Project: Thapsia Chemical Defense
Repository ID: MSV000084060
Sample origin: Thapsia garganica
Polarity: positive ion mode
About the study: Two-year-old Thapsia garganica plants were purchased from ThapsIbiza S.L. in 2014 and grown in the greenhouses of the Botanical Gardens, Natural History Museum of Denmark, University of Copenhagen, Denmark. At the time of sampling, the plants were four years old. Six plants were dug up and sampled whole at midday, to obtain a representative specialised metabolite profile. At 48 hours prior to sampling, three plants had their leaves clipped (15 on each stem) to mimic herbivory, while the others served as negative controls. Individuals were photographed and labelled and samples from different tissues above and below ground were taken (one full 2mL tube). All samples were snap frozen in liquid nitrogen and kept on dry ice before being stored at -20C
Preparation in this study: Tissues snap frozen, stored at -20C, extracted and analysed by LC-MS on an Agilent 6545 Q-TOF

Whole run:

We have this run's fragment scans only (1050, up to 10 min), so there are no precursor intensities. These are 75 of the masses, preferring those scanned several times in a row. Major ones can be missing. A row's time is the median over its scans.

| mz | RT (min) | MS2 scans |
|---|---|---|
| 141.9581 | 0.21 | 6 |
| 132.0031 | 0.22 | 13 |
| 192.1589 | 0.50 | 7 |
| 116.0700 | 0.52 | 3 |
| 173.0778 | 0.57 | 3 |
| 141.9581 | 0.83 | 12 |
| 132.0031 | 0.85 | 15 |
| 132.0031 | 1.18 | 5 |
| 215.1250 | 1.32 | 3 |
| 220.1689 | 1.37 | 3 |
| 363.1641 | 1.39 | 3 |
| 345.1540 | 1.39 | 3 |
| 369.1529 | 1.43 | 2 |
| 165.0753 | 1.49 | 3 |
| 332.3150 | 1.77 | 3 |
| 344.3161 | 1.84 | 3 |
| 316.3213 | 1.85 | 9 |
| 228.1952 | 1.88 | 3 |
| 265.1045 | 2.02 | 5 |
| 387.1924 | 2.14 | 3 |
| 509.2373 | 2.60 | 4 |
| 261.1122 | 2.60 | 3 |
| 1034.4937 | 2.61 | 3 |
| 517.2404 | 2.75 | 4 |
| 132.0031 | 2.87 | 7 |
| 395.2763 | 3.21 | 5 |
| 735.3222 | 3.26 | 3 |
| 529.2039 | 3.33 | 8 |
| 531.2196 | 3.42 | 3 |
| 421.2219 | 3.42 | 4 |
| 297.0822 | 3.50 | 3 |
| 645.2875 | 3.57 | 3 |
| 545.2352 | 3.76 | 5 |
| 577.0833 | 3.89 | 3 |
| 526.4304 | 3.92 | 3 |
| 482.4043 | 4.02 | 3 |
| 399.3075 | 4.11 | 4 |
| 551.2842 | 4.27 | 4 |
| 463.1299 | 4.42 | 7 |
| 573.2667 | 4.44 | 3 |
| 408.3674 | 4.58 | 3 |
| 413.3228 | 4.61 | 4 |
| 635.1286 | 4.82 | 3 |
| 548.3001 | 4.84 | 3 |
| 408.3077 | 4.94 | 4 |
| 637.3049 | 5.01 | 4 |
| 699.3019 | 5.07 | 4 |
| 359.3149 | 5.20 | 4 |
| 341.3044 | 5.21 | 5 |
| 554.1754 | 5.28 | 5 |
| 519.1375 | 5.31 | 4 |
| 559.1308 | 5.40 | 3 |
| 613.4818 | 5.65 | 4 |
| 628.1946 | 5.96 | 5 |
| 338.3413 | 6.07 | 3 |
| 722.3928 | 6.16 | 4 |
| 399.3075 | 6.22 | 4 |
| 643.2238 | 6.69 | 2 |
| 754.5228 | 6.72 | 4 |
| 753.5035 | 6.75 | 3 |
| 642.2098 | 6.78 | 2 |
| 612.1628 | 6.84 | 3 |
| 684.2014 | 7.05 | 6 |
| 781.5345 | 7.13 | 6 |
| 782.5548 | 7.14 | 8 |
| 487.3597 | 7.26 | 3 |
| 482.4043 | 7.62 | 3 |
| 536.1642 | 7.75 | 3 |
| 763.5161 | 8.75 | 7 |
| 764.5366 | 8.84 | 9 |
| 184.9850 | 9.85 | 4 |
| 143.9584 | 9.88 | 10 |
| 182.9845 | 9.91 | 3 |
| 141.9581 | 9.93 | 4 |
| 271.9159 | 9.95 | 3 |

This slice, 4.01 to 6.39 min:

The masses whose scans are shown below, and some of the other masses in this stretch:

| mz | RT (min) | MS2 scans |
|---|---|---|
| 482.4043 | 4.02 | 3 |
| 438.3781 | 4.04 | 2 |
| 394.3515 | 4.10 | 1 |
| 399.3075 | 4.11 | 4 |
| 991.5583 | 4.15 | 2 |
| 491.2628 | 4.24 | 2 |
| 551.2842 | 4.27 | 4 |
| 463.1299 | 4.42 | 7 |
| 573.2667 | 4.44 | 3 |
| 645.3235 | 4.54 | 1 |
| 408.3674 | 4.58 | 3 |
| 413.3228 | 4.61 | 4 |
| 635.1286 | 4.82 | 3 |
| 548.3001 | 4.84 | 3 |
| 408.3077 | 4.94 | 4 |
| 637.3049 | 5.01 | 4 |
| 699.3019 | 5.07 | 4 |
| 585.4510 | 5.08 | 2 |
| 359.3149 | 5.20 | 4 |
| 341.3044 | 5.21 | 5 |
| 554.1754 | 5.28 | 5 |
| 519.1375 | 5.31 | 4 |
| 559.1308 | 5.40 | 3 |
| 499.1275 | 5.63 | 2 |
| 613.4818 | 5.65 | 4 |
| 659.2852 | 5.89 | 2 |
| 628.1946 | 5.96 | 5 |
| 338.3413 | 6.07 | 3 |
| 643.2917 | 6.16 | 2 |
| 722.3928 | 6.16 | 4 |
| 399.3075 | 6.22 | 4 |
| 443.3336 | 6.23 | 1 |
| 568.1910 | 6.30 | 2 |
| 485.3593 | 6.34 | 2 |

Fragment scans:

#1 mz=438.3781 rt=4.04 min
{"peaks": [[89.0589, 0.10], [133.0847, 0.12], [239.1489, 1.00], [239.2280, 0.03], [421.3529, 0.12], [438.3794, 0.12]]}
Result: C23H52NO6+; most likely C23H48O6 as [M+NH4]+. No structure assigned.
Peak formulas, by exact mass: 239.1489 = C10H23O6+ loss of C13H29N | 421.3529 = C23H49O6+ loss of NH3 | 438.3794 = precursor
Candidates for C23H48O6 [M+NH4]+, with the chance of each: 2-[2-[2-[2-(2-tridecoxyethoxy)ethoxy]ethoxy]ethoxy]ethanol, CCCCCCCCCCCCCOCCOCCOCCOCCOCCO: 0.16 | CCCCCCCCCCCC(C)OCCOCCOCCOCCOCCO (in silico): 0.12 | none of these: 0.72

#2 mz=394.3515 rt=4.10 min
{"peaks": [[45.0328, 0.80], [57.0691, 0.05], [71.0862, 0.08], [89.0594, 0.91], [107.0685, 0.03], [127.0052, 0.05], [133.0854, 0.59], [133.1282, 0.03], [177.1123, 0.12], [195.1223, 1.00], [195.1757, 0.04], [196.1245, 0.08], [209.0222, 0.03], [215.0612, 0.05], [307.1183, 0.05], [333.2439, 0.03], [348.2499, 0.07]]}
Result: C21H48NO5+; most likely C21H44O5 as [M+NH4]+. No structure assigned. Likely class: Organooxygen compounds.
Peak formulas, by exact mass: 45.0328 = C2H5O+ | 57.0691 = C4H9+ | 71.0862 = C5H11+ | 195.1223 = C8H19O5+ loss of C13H29N
Candidates for C21H44O5 [M+NH4]+, with the chance of each: 2-[2-[2-(2-tridecoxyethoxy)ethoxy]ethoxy]ethanol, CCCCCCCCCCCCCOCCOCCOCCOCCO: 0.13 | 2-[2-[2-(2-tridecan-7-yloxyethoxy)ethoxy]ethoxy]ethanol, CCCCCCC(CCCCCC)OCCOCCOCCOCCO: 0.06 | CCCCCCCCCCCC(C)OCCOCCOCCOCCO (in silico): 0.04 | none of these: 0.77

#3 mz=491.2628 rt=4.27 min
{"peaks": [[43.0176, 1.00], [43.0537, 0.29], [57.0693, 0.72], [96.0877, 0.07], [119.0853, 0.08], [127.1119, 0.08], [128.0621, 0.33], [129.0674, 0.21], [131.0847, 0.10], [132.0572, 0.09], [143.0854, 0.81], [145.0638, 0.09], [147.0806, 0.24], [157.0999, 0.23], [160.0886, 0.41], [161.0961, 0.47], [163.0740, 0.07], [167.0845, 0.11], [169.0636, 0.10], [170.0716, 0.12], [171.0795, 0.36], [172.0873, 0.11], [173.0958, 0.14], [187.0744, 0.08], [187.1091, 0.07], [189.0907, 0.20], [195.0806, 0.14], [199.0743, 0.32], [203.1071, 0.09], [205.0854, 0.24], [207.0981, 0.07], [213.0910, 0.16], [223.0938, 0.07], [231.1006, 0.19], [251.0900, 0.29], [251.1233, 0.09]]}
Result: Composition C27H39O8+; not identified further.
Peak formulas, by exact mass: 43.0176 = C2H3O+ | 43.0537 = C3H7+ | 57.0693 = C4H9+ | 119.0853 = C9H11+ | 127.1119 = C8H15O+ | 128.0621 = C10H8+• | 131.0847 = C10H11+ | 143.0854 = C11H11+ | 145.0638 = C10H9O+ | 147.0806 = C10H11O+ | 157.0999 = C12H13+ | 160.0886 = C11H12O+• | 161.0961 = C11H13O+ | 163.0740 = C10H11O2+ | 167.0845 = C13H11+ | 169.0636 = C12H9O+ | 170.0716 = C12H10O+• | 171.0795 = C12H11O+ | 172.0873 = C12H12O+• | 173.0958 = C12H13O+ | 187.0744 = C12H11O2+ | 189.0907 = C12H13O2+ | 195.0806 = C14H11O+ | 199.0743 = C13H11O2+ | 203.1071 = C13H15O2+ | 205.0854 = C12H13O3+ | 213.0910 = C14H13O2+ | 231.1006 = C14H15O3+ | 251.0900 = C13H15O5+

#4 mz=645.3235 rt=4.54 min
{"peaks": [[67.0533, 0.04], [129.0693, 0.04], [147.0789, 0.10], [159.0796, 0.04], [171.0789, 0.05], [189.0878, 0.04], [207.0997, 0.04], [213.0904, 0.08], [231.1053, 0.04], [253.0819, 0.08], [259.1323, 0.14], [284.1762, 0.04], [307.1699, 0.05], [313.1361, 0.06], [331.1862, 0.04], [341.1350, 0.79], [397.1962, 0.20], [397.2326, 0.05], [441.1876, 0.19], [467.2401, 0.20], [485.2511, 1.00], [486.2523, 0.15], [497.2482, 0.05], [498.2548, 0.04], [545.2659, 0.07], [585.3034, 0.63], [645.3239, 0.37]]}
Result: C33H50NaO11+; most likely C33H50O11 as [M+Na]+. No structure assigned.
Peak formulas, by exact mass: 147.0789 = C10H11O+ | 171.0789 = C12H11O+ | 213.0904 = C14H13O2+ | 253.0819 = C14H14NaO3+ | 259.1323 = C16H19O3+ | 307.1699 = C21H23O2+ | 397.1962 = C22H30NaO5+ | 397.2326 = C23H34NaO4+ | 441.1876 = C23H30NaO7+ | 467.2401 = C26H36NaO6+ loss of C7H14O5 | 497.2482 = C27H38NaO7+ loss of C6H12O4 | 645.3239 = precursor
Candidates for C33H50O11 [M+Na]+, with the chance of each: CC=C(C)C(=O)OC1C(C)=C2C(C1OC(=O)CCCCCCC)C(C)(OC(C)=O)CC(OC(=O)CCC)C1(O)CC(O)OC21 (in silico): 0.06 | CC=C(C)C(=O)OC1C(C)=C2C(C1OC(=O)CCCCCCC)C(C)(OC(C)=O)CC(OC(=O)CCC)C1(O)C(O)COC21 (in silico): 0.04 | none of these: 0.90

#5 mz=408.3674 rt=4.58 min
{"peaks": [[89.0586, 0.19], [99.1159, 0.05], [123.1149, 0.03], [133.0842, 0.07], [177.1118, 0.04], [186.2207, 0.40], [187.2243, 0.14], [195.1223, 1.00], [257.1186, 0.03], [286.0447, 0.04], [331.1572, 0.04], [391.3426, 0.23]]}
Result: Composition C22H50NO5+; not identified further.
Peak formulas, by exact mass: 99.1159 = C7H15+ | 186.2207 = C12H28N+ | 195.1223 = C8H19O5+ | 391.3426 = C22H47O5+ loss of NH3

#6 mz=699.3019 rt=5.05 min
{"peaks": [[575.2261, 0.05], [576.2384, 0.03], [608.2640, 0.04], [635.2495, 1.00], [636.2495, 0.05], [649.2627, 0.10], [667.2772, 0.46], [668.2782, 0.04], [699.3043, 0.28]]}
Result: C38H43N4O9+; most likely C38H42N4O9 as [M+H]+. No structure assigned.
Peak formulas, by exact mass: 575.2261 = C33H35O9+ loss of C5H8N4 | 608.2640 = C37H38NO7+ loss of CH5N3O2 | 635.2495 = C36H35N4O7+ | 649.2627 = C37H37N4O7+ | 667.2772 = C37H39N4O8+ loss of CH4O | 699.3043 = precursor
Candidates for C38H42N4O9 [M+H]+, with the chance of each: COC(=O)CCC1=C(CC(=O)OC)c2cc3[nH]c(cc4nc(cc5[nH]c(cc1n2)c(CCC(=O)OC)c5CC(=O)OC)C(C)(C)C4=O)c(C)c3C: 0.10 | COC(=O)CCC1=C(CC(=O)OC)c2cc3[nH]c(cc4nc(cc5[nH]c(cc1n2)c(CCC(=O)OC)c5CC(=O)OC)C(=O)C4(C)C)c(C)c3C: 0.08 | CCc1c(C)c2cc3[nH]c(cc4nc(c(C(C(=O)OC)C(=O)OC)c5nc(cc1[nH]2)C(C)=C5C(=O)OC)C(CCC(=O)OC)C4C)c(C)c3C=O (in silico): 0.04 | none of these: 0.78

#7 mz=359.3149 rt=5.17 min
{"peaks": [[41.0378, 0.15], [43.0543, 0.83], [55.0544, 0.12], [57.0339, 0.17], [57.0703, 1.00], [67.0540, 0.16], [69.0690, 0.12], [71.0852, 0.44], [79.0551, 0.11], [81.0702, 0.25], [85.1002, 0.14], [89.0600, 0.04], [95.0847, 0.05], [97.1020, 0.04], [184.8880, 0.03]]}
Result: C21H43O4+; most likely C21H42O4 as [M+H]+. No structure assigned.
Peak formulas, by exact mass: 41.0378 = C3H5+ | 43.0543 = C3H7+ | 55.0544 = C4H7+ | 57.0339 = C3H5O+ | 57.0703 = C4H9+ | 67.0540 = C5H7+ | 69.0690 = C5H9+ | 71.0852 = C5H11+ | 79.0551 = C6H7+ | 81.0702 = C6H9+ | 85.1002 = C6H13+ | 95.0847 = C7H11+

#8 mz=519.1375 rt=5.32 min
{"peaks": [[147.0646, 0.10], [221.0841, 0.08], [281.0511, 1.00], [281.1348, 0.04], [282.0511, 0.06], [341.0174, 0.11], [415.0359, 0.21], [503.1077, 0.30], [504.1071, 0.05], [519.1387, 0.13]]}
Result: Likely siloxane background ion.

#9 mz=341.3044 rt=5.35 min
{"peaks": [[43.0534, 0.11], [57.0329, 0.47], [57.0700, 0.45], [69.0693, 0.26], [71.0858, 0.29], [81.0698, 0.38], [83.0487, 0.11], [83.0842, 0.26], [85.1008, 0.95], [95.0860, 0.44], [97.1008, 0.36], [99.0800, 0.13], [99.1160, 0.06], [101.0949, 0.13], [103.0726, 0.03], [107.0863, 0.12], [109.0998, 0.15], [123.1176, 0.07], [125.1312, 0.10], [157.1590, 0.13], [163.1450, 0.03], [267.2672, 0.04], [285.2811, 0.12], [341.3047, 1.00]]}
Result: Elutes with scan 7, and the two masses fit one molecule, C21H42O4, as [M+H]+ there and [M+H-H2O]+ here. So this ion is probably C21H41O3+.
Peak formulas, by exact mass: 43.0534 = C3H7+ | 57.0329 = C3H5O+ | 57.0700 = C4H9+ | 69.0693 = C5H9+ | 71.0858 = C5H11+ | 81.0698 = C6H9+ | 83.0487 = C5H7O+ | 83.0842 = C6H11+ | 85.1008 = C6H13+ | 95.0860 = C7H11+ | 97.1008 = C7H13+ | 99.0800 = C6H11O+ | 99.1160 = C7H15+ | 101.0949 = C6H13O+ | 107.0863 = C8H11+ | 109.0998 = C8H13+ | 123.1176 = C9H15+ | 125.1312 = C9H17+ | 157.1590 = C10H21O+ loss of C11H20O2 | 267.2672 = C18H35O+ loss of C3H6O2 | 341.3047 = precursor

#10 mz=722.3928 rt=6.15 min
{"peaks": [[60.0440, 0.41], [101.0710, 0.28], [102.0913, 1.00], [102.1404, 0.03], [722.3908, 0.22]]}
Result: By mass alone: 101.0710 C4H9N2O+, 60.0440 C2H6NO+.

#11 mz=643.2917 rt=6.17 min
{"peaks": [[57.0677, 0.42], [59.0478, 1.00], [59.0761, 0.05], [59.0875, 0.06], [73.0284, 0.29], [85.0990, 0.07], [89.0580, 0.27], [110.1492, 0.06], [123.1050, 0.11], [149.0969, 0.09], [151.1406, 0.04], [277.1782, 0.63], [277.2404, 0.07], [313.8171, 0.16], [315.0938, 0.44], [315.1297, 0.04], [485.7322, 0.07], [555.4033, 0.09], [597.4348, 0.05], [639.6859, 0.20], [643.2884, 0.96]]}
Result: By mass alone: 149.0969 C10H13O+, 73.0284 C3H5O2+, 59.0478 C3H7O+.

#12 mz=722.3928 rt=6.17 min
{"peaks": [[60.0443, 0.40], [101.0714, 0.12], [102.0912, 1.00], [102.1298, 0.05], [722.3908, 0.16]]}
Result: By mass alone: 101.0714 C4H9N2O+, 60.0443 C2H6NO+.

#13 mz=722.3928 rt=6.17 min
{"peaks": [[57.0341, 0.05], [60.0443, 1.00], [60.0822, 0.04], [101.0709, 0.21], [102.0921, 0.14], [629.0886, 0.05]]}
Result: By mass alone: 102.0921 C5H12NO+, 101.0709 C4H9N2O+, 60.0443 C2H6NO+.

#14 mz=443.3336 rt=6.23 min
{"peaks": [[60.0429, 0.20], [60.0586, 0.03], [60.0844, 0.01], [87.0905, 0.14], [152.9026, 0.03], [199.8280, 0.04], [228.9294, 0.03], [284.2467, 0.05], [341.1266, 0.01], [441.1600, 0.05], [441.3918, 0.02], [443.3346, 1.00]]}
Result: Tentative composition C23H48NaO6+. This scan alone may not settle the call.

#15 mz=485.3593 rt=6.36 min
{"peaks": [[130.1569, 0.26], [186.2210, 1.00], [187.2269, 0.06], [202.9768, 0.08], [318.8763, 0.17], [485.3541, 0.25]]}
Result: Composition C29H50NaO4+; not identified further. This ion alone may not settle the call. Some main peaks are unassigned, so the spectrum may be mixed.

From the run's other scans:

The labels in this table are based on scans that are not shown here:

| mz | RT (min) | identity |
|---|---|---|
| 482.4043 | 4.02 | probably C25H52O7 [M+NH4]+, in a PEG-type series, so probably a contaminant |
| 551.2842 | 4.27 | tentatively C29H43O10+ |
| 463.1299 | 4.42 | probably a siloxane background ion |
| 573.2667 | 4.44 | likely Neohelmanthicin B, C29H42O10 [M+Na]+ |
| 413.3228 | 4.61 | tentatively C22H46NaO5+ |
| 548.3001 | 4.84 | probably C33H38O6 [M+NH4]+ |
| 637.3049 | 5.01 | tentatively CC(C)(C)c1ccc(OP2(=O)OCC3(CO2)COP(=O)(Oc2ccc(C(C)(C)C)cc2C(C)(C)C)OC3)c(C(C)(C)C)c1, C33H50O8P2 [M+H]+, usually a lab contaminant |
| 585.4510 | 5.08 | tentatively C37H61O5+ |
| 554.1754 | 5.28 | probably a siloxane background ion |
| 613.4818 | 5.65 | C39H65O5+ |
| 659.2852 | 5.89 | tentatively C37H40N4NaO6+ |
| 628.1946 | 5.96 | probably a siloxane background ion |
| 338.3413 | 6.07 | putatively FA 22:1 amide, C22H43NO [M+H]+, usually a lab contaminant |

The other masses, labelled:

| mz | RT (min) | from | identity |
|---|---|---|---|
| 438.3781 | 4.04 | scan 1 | probably C23H48O6 [M+NH4]+, in a PEG-type series, so probably a contaminant |
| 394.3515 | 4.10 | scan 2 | probably C21H44O5 [M+NH4]+, in a PEG-type series, so probably a contaminant |
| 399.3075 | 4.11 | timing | probably [M+Na]+ of the molecule that gives 394.3515 (C21H44O5), in a PEG-type series, so probably a contaminant |
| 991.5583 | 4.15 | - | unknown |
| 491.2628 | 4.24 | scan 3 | C27H39O8+ |
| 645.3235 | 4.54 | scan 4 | probably C33H50O11 [M+Na]+ |
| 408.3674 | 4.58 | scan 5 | C22H50NO5+ |
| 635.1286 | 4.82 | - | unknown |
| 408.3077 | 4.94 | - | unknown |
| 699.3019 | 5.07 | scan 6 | probably C38H42N4O9 [M+H]+ |
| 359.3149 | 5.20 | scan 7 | probably C21H42O4 [M+H]+ |
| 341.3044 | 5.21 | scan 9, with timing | probably [M+H-H2O]+ of the molecule that gives 359.3149 (C21H42O4) |
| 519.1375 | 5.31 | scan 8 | probably a siloxane background ion |
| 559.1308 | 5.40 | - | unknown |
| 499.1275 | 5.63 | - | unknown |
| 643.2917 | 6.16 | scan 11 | unknown |
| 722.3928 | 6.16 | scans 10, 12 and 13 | unknown |
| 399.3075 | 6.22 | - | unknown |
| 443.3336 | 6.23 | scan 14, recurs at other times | tentatively C23H48NaO6+ (perhaps background, or a peak's tail) |
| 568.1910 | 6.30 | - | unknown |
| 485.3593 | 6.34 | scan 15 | probably C29H50NaO4+ (the spectrum may be mixed) |

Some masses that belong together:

- At 4.10 min, 2 masses probably come from one molecule, C21H44O5, in a PEG-type series, so probably a contaminant: 394.3515 [M+NH4]+ and 399.3075 [M+Na]+.
- At 5.20 min, 2 masses probably come from one molecule, C21H42O4: 359.3149 [M+H]+ and 341.3044 [M+H-H2O]+.